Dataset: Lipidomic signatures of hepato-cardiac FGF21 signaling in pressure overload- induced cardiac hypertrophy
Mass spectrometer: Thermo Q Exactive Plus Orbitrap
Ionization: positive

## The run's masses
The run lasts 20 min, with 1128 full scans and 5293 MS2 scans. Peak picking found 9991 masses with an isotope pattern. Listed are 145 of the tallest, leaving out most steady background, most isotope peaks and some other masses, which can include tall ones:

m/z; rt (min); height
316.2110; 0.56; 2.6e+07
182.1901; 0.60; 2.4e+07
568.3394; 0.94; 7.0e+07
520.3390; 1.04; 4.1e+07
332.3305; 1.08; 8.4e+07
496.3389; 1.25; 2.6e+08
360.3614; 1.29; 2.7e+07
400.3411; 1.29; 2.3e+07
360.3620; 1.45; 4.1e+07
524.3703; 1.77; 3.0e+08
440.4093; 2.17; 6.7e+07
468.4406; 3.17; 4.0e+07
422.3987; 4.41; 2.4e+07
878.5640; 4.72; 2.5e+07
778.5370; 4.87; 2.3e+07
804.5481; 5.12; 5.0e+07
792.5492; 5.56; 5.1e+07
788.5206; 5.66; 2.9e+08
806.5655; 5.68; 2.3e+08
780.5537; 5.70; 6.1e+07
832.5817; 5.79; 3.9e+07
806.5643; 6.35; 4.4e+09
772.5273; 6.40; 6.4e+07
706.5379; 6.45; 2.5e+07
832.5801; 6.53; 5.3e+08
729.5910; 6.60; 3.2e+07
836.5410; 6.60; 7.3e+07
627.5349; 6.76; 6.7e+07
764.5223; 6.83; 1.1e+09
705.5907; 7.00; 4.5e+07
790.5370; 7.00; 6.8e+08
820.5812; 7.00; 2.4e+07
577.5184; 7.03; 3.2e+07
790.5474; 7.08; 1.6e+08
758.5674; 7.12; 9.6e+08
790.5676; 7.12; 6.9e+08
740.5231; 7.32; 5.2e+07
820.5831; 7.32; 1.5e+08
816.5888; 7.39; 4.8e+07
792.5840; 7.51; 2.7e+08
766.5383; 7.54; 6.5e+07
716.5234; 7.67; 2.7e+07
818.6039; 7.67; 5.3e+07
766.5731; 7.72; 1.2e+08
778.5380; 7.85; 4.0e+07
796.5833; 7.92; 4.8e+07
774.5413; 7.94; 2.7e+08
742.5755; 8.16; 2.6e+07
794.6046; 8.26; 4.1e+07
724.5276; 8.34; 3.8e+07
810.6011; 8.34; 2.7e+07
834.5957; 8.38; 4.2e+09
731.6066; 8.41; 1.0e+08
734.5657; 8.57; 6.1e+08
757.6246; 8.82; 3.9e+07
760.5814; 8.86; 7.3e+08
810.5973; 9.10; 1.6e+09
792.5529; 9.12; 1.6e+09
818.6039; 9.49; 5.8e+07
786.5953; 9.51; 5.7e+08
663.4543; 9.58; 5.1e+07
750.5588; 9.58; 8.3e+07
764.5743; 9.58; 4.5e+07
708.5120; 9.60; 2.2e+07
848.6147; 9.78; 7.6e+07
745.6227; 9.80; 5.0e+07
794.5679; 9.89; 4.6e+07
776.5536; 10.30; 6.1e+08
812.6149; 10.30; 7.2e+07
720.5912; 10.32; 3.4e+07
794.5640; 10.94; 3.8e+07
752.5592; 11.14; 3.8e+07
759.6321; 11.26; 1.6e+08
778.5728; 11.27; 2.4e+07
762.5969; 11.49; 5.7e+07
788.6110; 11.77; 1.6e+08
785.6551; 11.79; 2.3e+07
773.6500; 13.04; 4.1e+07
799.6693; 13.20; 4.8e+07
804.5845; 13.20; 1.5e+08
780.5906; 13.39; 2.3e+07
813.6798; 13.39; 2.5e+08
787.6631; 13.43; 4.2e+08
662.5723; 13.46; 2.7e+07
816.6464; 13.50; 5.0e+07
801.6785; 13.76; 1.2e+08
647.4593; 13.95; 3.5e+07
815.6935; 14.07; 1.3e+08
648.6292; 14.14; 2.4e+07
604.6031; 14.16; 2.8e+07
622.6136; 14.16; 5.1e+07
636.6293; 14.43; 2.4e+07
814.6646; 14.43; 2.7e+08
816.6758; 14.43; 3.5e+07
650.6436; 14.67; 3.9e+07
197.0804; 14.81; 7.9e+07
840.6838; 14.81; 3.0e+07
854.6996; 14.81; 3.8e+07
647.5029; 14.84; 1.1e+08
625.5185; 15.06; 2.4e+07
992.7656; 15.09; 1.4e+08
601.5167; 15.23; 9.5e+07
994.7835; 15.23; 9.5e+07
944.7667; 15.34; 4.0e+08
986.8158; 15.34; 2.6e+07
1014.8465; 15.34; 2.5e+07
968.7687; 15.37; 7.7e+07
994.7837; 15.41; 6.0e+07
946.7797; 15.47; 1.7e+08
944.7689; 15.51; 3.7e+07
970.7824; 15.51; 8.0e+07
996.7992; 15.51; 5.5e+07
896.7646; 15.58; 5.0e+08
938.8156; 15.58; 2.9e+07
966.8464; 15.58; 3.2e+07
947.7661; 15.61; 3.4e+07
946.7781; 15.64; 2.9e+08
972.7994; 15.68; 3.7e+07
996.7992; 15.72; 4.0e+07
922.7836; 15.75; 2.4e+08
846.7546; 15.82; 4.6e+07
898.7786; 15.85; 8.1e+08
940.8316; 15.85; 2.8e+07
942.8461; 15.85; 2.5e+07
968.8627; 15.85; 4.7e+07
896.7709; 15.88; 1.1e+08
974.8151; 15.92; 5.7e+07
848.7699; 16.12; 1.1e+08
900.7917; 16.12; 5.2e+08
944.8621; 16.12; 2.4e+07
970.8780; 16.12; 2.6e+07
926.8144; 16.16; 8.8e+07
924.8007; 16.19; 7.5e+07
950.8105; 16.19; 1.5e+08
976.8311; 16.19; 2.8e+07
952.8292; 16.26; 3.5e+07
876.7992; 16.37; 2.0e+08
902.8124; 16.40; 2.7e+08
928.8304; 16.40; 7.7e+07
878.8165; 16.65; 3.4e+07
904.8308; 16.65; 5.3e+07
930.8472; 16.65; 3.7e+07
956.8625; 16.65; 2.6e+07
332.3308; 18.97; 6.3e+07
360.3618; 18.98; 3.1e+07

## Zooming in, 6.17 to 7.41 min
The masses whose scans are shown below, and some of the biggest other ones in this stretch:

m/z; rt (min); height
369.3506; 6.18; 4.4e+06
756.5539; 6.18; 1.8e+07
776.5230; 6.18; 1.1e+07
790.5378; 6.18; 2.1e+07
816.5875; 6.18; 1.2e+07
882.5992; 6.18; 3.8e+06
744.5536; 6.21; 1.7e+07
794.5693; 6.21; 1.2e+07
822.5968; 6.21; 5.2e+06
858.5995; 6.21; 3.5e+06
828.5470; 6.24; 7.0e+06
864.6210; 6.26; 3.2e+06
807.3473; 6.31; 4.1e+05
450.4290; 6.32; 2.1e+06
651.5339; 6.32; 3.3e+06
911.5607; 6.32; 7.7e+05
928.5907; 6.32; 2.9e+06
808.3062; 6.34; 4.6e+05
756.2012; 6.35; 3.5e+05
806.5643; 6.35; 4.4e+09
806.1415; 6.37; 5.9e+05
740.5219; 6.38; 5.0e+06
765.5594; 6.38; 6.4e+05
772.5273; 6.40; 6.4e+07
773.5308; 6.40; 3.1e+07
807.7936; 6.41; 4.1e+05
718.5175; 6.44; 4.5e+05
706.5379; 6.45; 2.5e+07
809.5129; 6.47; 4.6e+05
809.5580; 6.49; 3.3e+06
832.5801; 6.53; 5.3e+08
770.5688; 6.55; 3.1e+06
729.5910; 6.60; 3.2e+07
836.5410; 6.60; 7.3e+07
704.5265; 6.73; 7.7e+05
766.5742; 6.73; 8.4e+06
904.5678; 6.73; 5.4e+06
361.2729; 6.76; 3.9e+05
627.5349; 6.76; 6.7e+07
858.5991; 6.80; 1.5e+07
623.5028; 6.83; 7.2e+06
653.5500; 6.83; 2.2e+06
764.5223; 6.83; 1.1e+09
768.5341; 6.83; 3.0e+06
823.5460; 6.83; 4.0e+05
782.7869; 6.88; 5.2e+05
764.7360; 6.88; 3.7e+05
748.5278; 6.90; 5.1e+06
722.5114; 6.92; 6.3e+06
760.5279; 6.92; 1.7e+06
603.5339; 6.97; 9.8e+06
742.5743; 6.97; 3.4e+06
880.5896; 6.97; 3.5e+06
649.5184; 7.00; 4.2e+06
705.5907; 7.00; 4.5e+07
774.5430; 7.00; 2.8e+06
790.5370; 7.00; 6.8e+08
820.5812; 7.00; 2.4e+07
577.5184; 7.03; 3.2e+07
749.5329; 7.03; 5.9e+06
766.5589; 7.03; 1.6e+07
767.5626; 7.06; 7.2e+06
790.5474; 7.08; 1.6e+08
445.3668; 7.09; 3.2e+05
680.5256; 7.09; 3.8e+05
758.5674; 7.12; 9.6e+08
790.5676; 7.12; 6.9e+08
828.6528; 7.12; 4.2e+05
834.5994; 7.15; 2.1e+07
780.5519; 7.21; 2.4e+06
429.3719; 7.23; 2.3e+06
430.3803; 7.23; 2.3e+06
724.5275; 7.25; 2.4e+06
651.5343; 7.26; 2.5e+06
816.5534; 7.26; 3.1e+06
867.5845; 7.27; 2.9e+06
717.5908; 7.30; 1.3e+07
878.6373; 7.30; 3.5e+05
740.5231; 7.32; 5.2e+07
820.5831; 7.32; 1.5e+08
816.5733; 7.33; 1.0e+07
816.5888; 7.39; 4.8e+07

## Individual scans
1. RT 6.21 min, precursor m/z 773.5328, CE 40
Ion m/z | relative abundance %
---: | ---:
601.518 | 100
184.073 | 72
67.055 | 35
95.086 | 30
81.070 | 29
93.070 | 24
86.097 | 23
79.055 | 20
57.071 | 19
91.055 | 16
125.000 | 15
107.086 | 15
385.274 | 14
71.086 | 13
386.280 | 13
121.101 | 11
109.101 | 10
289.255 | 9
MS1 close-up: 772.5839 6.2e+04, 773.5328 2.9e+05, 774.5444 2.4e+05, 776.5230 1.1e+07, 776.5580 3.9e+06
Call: Probably PE O-40:9, C45H74NO7P, as [M+H]+. What was isolated is the M+1 isotope of that ion. (p = 0.70)

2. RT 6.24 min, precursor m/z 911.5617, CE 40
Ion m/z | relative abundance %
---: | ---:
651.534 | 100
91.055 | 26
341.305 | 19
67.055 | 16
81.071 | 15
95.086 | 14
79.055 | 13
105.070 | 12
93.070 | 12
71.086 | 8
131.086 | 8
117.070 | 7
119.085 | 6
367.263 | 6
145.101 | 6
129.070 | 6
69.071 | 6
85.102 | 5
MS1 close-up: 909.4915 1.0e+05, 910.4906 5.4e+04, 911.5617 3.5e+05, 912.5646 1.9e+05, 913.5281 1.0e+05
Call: [M+H]+ of PI 40:6, C49H83O13P. (p = 0.97).
Annotated peaks: 341.305 C21H41O3+; 145.101 C11H13+; 131.086 C10H11+; 129.070 C10H9+; 119.085 C9H11+; 117.070 C9H9+; 105.070 C8H9+; 95.086 C7H11+; 93.070 C7H9+; 91.055 C7H7+; 85.102 C6H13+; 81.071 C6H9+; 79.055 C6H7+; 71.086 C5H11+; 69.071 C5H9+; 67.055 C5H7+

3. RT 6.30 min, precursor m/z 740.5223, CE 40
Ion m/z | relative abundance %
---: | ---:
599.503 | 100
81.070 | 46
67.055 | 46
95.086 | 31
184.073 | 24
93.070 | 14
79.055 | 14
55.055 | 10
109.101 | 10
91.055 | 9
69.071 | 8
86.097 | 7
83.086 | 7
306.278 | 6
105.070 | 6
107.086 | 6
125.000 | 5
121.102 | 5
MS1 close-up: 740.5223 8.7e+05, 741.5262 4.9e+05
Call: Composition C41H75NO8P+; not identified further. (p = 1.00).
Annotated peaks: 599.503 C39H67O4+; 184.073 C5H15NO4P+; 125.000 C2H6O4P+; 121.102 C9H13+; 109.101 C8H13+; 107.086 C8H11+; 105.070 C8H9+; 95.086 C7H11+; 93.070 C7H9+; 91.055 C7H7+; 86.097 C5H12N+; 83.086 C6H11+; 81.070 C6H9+; 79.055 C6H7+; 69.071 C5H9+; 67.055 C5H7+; 55.055 C4H7+

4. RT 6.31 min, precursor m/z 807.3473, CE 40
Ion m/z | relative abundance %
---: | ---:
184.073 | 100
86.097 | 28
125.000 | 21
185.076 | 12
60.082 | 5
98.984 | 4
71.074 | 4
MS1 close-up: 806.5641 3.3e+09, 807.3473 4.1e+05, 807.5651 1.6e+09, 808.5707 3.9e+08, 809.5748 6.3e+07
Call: Small ions: 86.097 C5H12N+, 60.082 C3H10N+. Formula: undetermined. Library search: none. The spectrum may be mixed.

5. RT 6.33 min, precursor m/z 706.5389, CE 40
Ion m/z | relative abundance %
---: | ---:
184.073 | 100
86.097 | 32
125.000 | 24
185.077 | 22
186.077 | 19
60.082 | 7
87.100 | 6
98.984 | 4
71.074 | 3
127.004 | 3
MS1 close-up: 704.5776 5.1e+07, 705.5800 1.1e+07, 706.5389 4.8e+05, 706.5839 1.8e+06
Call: Ion C38H77NO8P+, likely [M+H]+ of C38H76NO8P; structure open. (p = 0.96). Class: Glycerophospholipids.
Annotated peaks: 184.073 C5H15NO4P+; 125.000 C2H6O4P+; 98.984 H4O4P+; 86.097 C5H12N+; 60.082 C3H10N+

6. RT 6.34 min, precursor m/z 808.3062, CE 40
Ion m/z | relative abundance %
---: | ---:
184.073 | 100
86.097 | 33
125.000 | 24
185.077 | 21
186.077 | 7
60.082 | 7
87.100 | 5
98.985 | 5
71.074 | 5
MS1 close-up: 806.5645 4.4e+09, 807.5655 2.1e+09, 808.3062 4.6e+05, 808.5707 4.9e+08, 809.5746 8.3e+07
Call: Small ions: 86.097 C5H12N+, 60.082 C3H10N+. Formula: undetermined. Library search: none. The spectrum may be mixed.

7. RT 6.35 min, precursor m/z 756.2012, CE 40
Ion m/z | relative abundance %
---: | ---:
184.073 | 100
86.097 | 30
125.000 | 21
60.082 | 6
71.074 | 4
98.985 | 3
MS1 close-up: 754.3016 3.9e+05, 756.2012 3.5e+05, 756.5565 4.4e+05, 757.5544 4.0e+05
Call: Small ions: 86.097 C5H12N+, 60.082 C3H10N+. Formula: undetermined. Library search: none. The spectrum may be mixed.

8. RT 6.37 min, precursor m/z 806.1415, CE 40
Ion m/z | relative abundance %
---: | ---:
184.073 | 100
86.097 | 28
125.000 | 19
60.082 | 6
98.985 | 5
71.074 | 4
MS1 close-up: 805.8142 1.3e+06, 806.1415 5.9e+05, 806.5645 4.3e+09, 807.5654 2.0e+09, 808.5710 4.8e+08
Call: Small ions: 86.097 C5H12N+, 60.082 C3H10N+. Formula: undetermined. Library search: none. The spectrum may be mixed.

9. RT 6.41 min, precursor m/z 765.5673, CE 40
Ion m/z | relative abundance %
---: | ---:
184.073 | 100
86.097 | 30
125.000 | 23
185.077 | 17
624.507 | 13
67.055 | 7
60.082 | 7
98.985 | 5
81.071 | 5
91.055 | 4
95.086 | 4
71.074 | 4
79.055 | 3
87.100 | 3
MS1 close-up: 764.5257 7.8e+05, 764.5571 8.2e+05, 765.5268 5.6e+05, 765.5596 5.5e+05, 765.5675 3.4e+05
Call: Small ions: 86.097 C5H12N+, 67.055 C5H7+, 60.082 C3H10N+. Formula: undetermined. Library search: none. The spectrum may be mixed.

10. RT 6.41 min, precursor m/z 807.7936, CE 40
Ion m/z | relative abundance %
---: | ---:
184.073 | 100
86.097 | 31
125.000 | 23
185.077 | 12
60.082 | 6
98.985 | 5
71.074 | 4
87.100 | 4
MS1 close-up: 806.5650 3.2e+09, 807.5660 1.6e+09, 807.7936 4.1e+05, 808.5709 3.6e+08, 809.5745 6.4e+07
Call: Small ions: 86.097 C5H12N+, 60.082 C3H10N+. Formula: undetermined. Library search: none. The spectrum may be mixed.

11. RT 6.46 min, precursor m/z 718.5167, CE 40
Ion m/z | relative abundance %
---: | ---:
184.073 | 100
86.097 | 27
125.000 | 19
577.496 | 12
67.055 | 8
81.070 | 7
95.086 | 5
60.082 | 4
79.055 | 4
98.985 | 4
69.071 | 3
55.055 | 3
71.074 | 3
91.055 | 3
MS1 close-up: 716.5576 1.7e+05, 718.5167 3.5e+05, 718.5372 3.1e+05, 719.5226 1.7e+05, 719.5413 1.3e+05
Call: Ranked ion formulas (unconfirmed): C42H73NO6P+ 0.68. If C42H73NO6P+: fragments: 184.073 C5H15NO4P+, 125.000 C2H6O4P+, 95.086 C7H11+, 86.097 C5H12N+, 81.070 C6H9+, 67.055 C5H7+, 60.082 C3H10N+. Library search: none.

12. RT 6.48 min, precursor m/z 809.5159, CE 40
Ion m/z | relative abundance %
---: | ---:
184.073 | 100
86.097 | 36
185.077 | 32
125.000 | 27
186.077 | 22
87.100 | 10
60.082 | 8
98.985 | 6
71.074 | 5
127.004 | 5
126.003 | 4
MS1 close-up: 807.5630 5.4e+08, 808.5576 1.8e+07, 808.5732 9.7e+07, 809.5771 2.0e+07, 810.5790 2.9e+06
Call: Small ions: 86.097 C5H12N+, 60.082 C3H10N+. Formula: undetermined. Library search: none. The spectrum may be mixed.

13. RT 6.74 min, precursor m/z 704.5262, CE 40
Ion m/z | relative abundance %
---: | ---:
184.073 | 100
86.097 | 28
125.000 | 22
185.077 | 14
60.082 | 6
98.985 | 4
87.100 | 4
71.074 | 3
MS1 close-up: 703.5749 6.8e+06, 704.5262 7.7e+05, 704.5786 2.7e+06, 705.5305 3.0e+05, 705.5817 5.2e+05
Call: Ion C38H75NO8P+, likely [M+H]+ of C38H74NO8P; structure open. (p = 0.98). Class: Glycerophospholipids.
Annotated peaks: 184.073 C5H15NO4P+; 125.000 C2H6O4P+; 98.985 H4O4P+; 86.097 C5H12N+; 60.082 C3H10N+

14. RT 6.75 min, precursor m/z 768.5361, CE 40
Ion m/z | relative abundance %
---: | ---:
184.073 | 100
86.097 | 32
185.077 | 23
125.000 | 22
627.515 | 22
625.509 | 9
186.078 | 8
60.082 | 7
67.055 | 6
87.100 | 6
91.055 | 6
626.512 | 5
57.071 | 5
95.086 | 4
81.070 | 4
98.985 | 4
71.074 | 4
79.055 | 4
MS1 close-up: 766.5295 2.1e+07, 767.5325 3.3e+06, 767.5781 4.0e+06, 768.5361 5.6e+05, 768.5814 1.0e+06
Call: Best ion formula, uncertain: C43H77NO8P+. What was isolated is the M+2 isotope of that ion. (p = 0.58) The spectrum may be mixed.

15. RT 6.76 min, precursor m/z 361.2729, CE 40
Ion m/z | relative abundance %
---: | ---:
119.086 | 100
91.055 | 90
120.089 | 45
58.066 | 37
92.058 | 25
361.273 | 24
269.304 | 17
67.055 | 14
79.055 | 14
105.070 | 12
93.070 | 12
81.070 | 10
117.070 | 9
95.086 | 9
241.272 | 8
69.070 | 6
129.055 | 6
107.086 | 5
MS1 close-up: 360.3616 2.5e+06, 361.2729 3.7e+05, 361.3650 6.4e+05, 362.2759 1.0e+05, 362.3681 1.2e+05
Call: Composition C23H37O3+; not identified further. (p = 1.00).
Annotated peaks: 361.273 precursor; 129.055 C6H9O3+; 119.086 C9H11+; 117.070 C9H9+; 107.086 C8H11+; 105.070 C8H9+; 95.086 C7H11+; 93.070 C7H9+; 91.055 C7H7+; 81.070 C6H9+; 79.055 C6H7+; 69.070 C5H9+; 67.055 C5H7+

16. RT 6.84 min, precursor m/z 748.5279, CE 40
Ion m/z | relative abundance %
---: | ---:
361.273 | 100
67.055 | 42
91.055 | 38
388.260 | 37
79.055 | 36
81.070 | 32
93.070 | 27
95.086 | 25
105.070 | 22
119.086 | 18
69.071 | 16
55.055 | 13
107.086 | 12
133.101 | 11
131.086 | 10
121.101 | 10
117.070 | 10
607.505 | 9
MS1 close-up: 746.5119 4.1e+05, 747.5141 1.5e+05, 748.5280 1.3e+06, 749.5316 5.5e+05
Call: Composition C43H75NO7P+; not identified further. (p = 0.99). Class: Glycerophospholipids.
Annotated peaks: 388.260 C20H39NO4P+; 361.273 C23H37O3+; 133.101 C10H13+; 131.086 C10H11+; 121.101 C9H13+; 119.086 C9H11+; 117.070 C9H9+; 107.086 C8H11+; 105.070 C8H9+; 95.086 C7H11+; 93.070 C7H9+; 91.055 C7H7+; 81.070 C6H9+; 79.055 C6H7+; 69.071 C5H9+; 67.055 C5H7+; 55.055 C4H7+

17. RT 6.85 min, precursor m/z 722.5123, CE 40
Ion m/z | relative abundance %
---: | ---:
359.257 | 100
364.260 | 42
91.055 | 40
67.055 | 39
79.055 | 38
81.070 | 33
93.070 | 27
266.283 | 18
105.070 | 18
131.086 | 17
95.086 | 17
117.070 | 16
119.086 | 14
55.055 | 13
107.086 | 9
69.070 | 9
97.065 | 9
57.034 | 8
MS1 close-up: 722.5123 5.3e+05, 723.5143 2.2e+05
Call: [M+H]+ of C41H72NO7P. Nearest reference: PE O-36:6; the fit is partial.
Annotated peaks: 364.260 C18H39NO4P+; 359.257 C23H35O3+; 131.086 C10H11+; 119.086 C9H11+; 117.070 C9H9+; 107.086 C8H11+; 105.070 C8H9+; 97.065 C6H9O+; 95.086 C7H11+; 93.070 C7H9+; 91.055 C7H7+; 81.070 C6H9+; 79.055 C6H7+

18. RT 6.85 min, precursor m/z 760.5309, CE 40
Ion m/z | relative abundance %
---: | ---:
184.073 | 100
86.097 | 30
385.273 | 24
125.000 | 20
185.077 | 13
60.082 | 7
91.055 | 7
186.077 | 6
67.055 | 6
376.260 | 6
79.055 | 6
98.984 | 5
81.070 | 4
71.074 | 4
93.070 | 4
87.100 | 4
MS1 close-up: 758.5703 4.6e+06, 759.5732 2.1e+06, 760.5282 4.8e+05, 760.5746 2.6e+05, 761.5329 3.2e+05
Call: ether phosphatidylcholine; PC O-36:8; C44H74NO7P; [M+H]+.
Annotated peaks: 376.260 C19H39NO4P+; 184.073 C5H15NO4P+; 125.000 C2H6O4P+; 98.984 H4O4P+; 91.055 C7H7+; 86.097 C5H12N+; 81.070 C6H9+; 79.055 C6H7+; 67.055 C5H7+; 60.082 C3H10N+

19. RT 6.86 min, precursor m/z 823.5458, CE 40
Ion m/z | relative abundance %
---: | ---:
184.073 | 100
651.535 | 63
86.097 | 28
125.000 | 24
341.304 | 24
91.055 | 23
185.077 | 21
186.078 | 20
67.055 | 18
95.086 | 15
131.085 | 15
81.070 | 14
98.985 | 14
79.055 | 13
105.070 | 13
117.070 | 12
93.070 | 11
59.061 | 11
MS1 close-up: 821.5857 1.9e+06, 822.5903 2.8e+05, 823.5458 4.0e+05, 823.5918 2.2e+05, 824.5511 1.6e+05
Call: Small ions: 131.085 C10H11+, 117.070 C9H9+, 105.070 C8H9+, 95.086 C7H11+, 93.070 C7H9+, 91.055 C7H7+, 86.097 C5H12N+, 81.070 C6H9+, 79.055 C6H7+, 67.055 C5H7+, 59.061 C2H7N2+. Often a marker: 91.055 (benzyl or tropylium); isomers are possible. Formula: undetermined. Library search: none.

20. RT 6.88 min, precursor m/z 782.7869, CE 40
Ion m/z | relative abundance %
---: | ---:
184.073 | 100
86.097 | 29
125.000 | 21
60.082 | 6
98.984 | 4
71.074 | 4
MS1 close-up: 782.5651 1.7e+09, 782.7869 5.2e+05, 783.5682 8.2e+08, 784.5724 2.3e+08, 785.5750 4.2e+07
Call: Small ions: 86.097 C5H12N+, 60.082 C3H10N+. Formula: undetermined. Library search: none. The spectrum may be mixed.

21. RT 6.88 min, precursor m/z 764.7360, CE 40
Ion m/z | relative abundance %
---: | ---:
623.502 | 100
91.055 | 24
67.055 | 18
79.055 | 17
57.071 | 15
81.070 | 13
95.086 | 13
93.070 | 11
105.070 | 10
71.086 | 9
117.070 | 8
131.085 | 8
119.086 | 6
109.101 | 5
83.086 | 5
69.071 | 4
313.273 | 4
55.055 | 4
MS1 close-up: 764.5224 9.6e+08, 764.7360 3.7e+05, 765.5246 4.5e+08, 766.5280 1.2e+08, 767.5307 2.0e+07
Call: Small ions: 131.085 C10H11+, 119.086 C9H11+, 117.070 C9H9+, 105.070 C8H9+, 95.086 C7H11+, 93.070 C7H9+, 91.055 C7H7+, 81.070 C6H9+, 79.055 C6H7+, 71.086 C5H11+, 67.055 C5H7+, 57.071 C4H9+. Often a marker: 91.055 (benzyl or tropylium); isomers are possible. Formula: undetermined. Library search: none. The spectrum may be mixed.

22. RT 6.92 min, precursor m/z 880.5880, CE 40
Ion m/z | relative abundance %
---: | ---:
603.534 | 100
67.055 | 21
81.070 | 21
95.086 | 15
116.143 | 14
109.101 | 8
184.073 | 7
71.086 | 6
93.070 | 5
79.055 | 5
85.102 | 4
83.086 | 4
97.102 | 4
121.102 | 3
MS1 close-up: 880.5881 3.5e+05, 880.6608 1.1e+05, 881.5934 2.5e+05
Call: Ion C45H87NO13P+, likely [M+NH4]+ of C45H83O13P; structure open. (p = 0.93). Class: Glycerophospholipids.
Annotated peaks: 603.534 C39H71O4+; 184.073 C5H15NO4P+; 109.101 C8H13+; 95.086 C7H11+; 93.070 C7H9+; 85.102 C6H13+; 81.070 C6H9+; 79.055 C6H7+; 71.086 C5H11+; 67.055 C5H7+

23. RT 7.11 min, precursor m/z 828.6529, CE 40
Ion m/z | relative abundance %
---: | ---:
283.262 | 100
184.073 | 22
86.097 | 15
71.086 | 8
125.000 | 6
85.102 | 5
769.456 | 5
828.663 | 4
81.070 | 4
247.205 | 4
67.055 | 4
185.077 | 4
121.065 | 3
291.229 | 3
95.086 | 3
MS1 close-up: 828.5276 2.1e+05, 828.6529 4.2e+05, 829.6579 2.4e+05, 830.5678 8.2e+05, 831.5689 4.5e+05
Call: Small ions: 86.097 C5H12N+, 71.086 C5H11+. Formula: undetermined. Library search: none.

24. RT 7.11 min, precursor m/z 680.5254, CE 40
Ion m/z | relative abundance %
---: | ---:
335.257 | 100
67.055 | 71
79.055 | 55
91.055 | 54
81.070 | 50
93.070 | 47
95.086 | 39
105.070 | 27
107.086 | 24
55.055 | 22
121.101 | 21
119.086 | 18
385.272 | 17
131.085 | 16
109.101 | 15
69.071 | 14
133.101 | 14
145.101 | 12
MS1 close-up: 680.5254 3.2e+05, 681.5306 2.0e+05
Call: Best ion formula, uncertain: C43H70NO5+.
Annotated peaks: 335.257 C21H35O3+; 145.101 C11H13+; 133.101 C10H13+; 131.085 C10H11+; 121.101 C9H13+; 119.086 C9H11+; 109.101 C8H13+; 107.086 C8H11+; 105.070 C8H9+; 95.086 C7H11+; 93.070 C7H9+; 91.055 C7H7+; 81.070 C6H9+; 79.055 C6H7+; 69.071 C5H9+; 67.055 C5H7+; 55.055 C4H7+

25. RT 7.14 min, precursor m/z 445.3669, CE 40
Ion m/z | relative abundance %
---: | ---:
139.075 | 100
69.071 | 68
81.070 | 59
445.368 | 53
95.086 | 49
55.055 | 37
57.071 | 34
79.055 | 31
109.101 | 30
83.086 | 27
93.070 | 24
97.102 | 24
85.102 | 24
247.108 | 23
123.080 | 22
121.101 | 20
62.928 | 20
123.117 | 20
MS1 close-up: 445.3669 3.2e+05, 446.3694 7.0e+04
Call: Best ion formula, uncertain: C29H49O3+. (p = 0.55).
Annotated peaks: 445.368 precursor; 139.075 C8H11O2+; 123.117 C9H15+; 121.101 C9H13+; 109.101 C8H13+; 97.102 C7H13+; 95.086 C7H11+; 93.070 C7H9+; 85.102 C6H13+; 83.086 C6H11+; 81.070 C6H9+; 79.055 C6H7+; 69.071 C5H9+; 57.071 C4H9+; 55.055 C4H7+

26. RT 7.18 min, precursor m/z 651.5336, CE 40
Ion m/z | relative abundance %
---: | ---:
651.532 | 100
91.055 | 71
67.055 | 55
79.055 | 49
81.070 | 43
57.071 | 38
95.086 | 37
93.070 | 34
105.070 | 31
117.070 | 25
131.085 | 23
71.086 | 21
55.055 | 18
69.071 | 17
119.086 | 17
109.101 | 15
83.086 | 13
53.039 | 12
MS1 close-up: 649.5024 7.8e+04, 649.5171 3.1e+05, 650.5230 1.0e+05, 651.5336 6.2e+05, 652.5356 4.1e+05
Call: Best ion formula, uncertain: C43H71O4+.
Annotated peaks: 651.532 precursor; 131.085 C10H11+; 119.086 C9H11+; 117.070 C9H9+; 109.101 C8H13+; 105.070 C8H9+; 95.086 C7H11+; 93.070 C7H9+; 91.055 C7H7+; 83.086 C6H11+; 81.070 C6H9+; 79.055 C6H7+; 71.086 C5H11+; 69.071 C5H9+; 67.055 C5H7+; 57.071 C4H9+; 55.055 C4H7+; 53.039 C4H5+

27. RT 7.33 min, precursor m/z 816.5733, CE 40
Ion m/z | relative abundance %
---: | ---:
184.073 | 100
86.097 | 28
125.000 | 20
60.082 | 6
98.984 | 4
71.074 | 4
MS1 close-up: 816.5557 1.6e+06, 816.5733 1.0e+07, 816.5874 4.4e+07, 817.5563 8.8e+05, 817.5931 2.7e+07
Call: Best ion formula, uncertain: C44H83NO10P+. (p = 0.81) Class: Glycerophospholipids. The spectrum may be mixed.
Annotated peaks: 184.073 C5H15NO4P+; 125.000 C2H6O4P+; 86.097 C5H12N+; 60.082 C3H10N+

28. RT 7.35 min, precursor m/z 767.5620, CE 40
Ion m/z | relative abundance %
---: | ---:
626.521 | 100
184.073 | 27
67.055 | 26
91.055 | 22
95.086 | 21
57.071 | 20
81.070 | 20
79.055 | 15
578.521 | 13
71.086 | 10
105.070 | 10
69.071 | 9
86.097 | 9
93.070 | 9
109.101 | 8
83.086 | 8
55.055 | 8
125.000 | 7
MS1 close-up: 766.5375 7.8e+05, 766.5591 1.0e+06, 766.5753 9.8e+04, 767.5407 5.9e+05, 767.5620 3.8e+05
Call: Small ions: 109.101 C8H13+, 105.070 C8H9+, 95.086 C7H11+, 93.070 C7H9+, 91.055 C7H7+, 86.097 C5H12N+, 83.086 C6H11+, 81.070 C6H9+, 79.055 C6H7+, 71.086 C5H11+, 69.071 C5H9+, 67.055 C5H7+, 57.071 C4H9+, 55.055 C4H7+. Often a marker: 91.055 (benzyl or tropylium); isomers are possible. Formula: undetermined. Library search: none. The spectrum may be mixed.

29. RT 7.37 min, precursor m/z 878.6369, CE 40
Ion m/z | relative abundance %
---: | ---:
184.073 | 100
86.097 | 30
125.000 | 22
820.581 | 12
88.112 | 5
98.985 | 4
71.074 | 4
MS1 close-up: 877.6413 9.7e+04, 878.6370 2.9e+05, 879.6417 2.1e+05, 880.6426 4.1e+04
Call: Small ions: 88.112 C5H14N+, 86.097 C5H12N+. Formula: undetermined. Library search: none.

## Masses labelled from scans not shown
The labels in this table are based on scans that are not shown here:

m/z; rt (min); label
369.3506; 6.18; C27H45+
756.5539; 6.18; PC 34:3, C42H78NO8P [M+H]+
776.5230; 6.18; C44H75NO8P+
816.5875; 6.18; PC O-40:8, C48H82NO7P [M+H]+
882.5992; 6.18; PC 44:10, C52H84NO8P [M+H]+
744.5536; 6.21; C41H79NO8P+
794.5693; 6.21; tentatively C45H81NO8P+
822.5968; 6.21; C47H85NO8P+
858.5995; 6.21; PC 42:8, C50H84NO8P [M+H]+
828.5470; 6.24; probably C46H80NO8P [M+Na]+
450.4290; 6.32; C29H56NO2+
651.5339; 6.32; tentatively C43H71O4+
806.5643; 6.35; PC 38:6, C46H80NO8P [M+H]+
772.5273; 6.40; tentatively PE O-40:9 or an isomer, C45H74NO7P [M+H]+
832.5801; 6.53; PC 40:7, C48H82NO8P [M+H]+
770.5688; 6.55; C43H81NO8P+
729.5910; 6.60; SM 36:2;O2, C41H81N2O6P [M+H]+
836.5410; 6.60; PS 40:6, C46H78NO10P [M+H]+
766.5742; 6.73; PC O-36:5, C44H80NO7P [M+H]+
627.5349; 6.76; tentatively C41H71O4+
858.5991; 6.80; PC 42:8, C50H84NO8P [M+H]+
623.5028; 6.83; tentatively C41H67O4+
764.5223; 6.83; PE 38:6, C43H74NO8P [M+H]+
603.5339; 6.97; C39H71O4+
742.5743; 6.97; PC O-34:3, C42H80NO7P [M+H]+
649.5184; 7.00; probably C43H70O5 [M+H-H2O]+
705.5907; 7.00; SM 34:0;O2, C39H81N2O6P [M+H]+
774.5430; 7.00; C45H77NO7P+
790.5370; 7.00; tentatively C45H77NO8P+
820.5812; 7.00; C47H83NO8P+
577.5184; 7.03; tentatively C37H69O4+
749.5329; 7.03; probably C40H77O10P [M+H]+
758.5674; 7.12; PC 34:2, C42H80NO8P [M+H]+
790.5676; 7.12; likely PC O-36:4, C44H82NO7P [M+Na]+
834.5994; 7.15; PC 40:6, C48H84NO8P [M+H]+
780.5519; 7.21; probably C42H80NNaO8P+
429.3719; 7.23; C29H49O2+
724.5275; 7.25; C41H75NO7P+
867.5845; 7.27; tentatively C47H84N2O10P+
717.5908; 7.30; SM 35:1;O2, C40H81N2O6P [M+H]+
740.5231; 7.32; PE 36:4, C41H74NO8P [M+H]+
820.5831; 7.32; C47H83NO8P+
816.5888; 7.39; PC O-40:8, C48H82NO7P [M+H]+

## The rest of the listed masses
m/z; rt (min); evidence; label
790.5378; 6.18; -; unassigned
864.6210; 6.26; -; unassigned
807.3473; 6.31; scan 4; unassigned
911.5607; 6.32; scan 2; PI 40:6, C49H83O13P [M+H]+
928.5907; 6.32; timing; probably [M+NH4]+ of the molecule that gives 911.5607 (PI 40:6)
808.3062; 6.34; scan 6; unassigned
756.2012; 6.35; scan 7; unassigned
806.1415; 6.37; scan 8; unassigned
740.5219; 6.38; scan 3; C41H75NO8P+
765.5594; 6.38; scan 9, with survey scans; probably an isotope peak of 764.5574
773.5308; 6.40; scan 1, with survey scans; probably an isotope peak of 772.5273
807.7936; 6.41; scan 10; unassigned
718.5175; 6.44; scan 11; unassigned
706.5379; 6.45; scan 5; probably C38H76NO8P [M+H]+
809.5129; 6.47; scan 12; unassigned
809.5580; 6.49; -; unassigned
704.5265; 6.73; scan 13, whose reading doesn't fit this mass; unassigned
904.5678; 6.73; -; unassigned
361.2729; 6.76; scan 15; C23H37O3+
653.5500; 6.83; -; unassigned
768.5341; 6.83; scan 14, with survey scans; probably an isotope peak of 764.5223
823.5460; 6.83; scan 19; unassigned
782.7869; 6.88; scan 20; unassigned
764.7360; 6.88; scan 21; unassigned
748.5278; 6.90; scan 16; C43H75NO7P+
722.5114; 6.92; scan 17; tentatively PE O-36:6 or an isomer, C41H72NO7P [M+H]+
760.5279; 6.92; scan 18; PC O-36:8, C44H74NO7P [M+H]+
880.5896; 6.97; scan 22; probably C45H83O13P [M+NH4]+
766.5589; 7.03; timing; probably [M+NH4]+ of the molecule that gives 749.5329 (C40H77O10P)
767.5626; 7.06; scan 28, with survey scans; probably an isotope peak of 766.5589
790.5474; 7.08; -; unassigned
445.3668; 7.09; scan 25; tentatively C29H49O3+
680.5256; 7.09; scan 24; tentatively C43H70NO5+
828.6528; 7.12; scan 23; unassigned
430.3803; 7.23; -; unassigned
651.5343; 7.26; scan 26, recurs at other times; tentatively C43H71O4+ (perhaps background, or a peak's tail)
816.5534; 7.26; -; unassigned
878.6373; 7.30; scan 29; unassigned
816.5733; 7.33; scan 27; tentatively C44H83NO10P+ (the spectrum may be mixed)

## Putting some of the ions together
- At 6.32 min, 2 masses probably come from one molecule, PI 40:6 (C49H83O13P): 911.5607 [M+H]+ and 928.5907 [M+NH4]+.
- At 7.03 min, 2 masses probably come from one molecule, C40H77O10P: 749.5329 [M+H]+ and 766.5589 [M+NH4]+.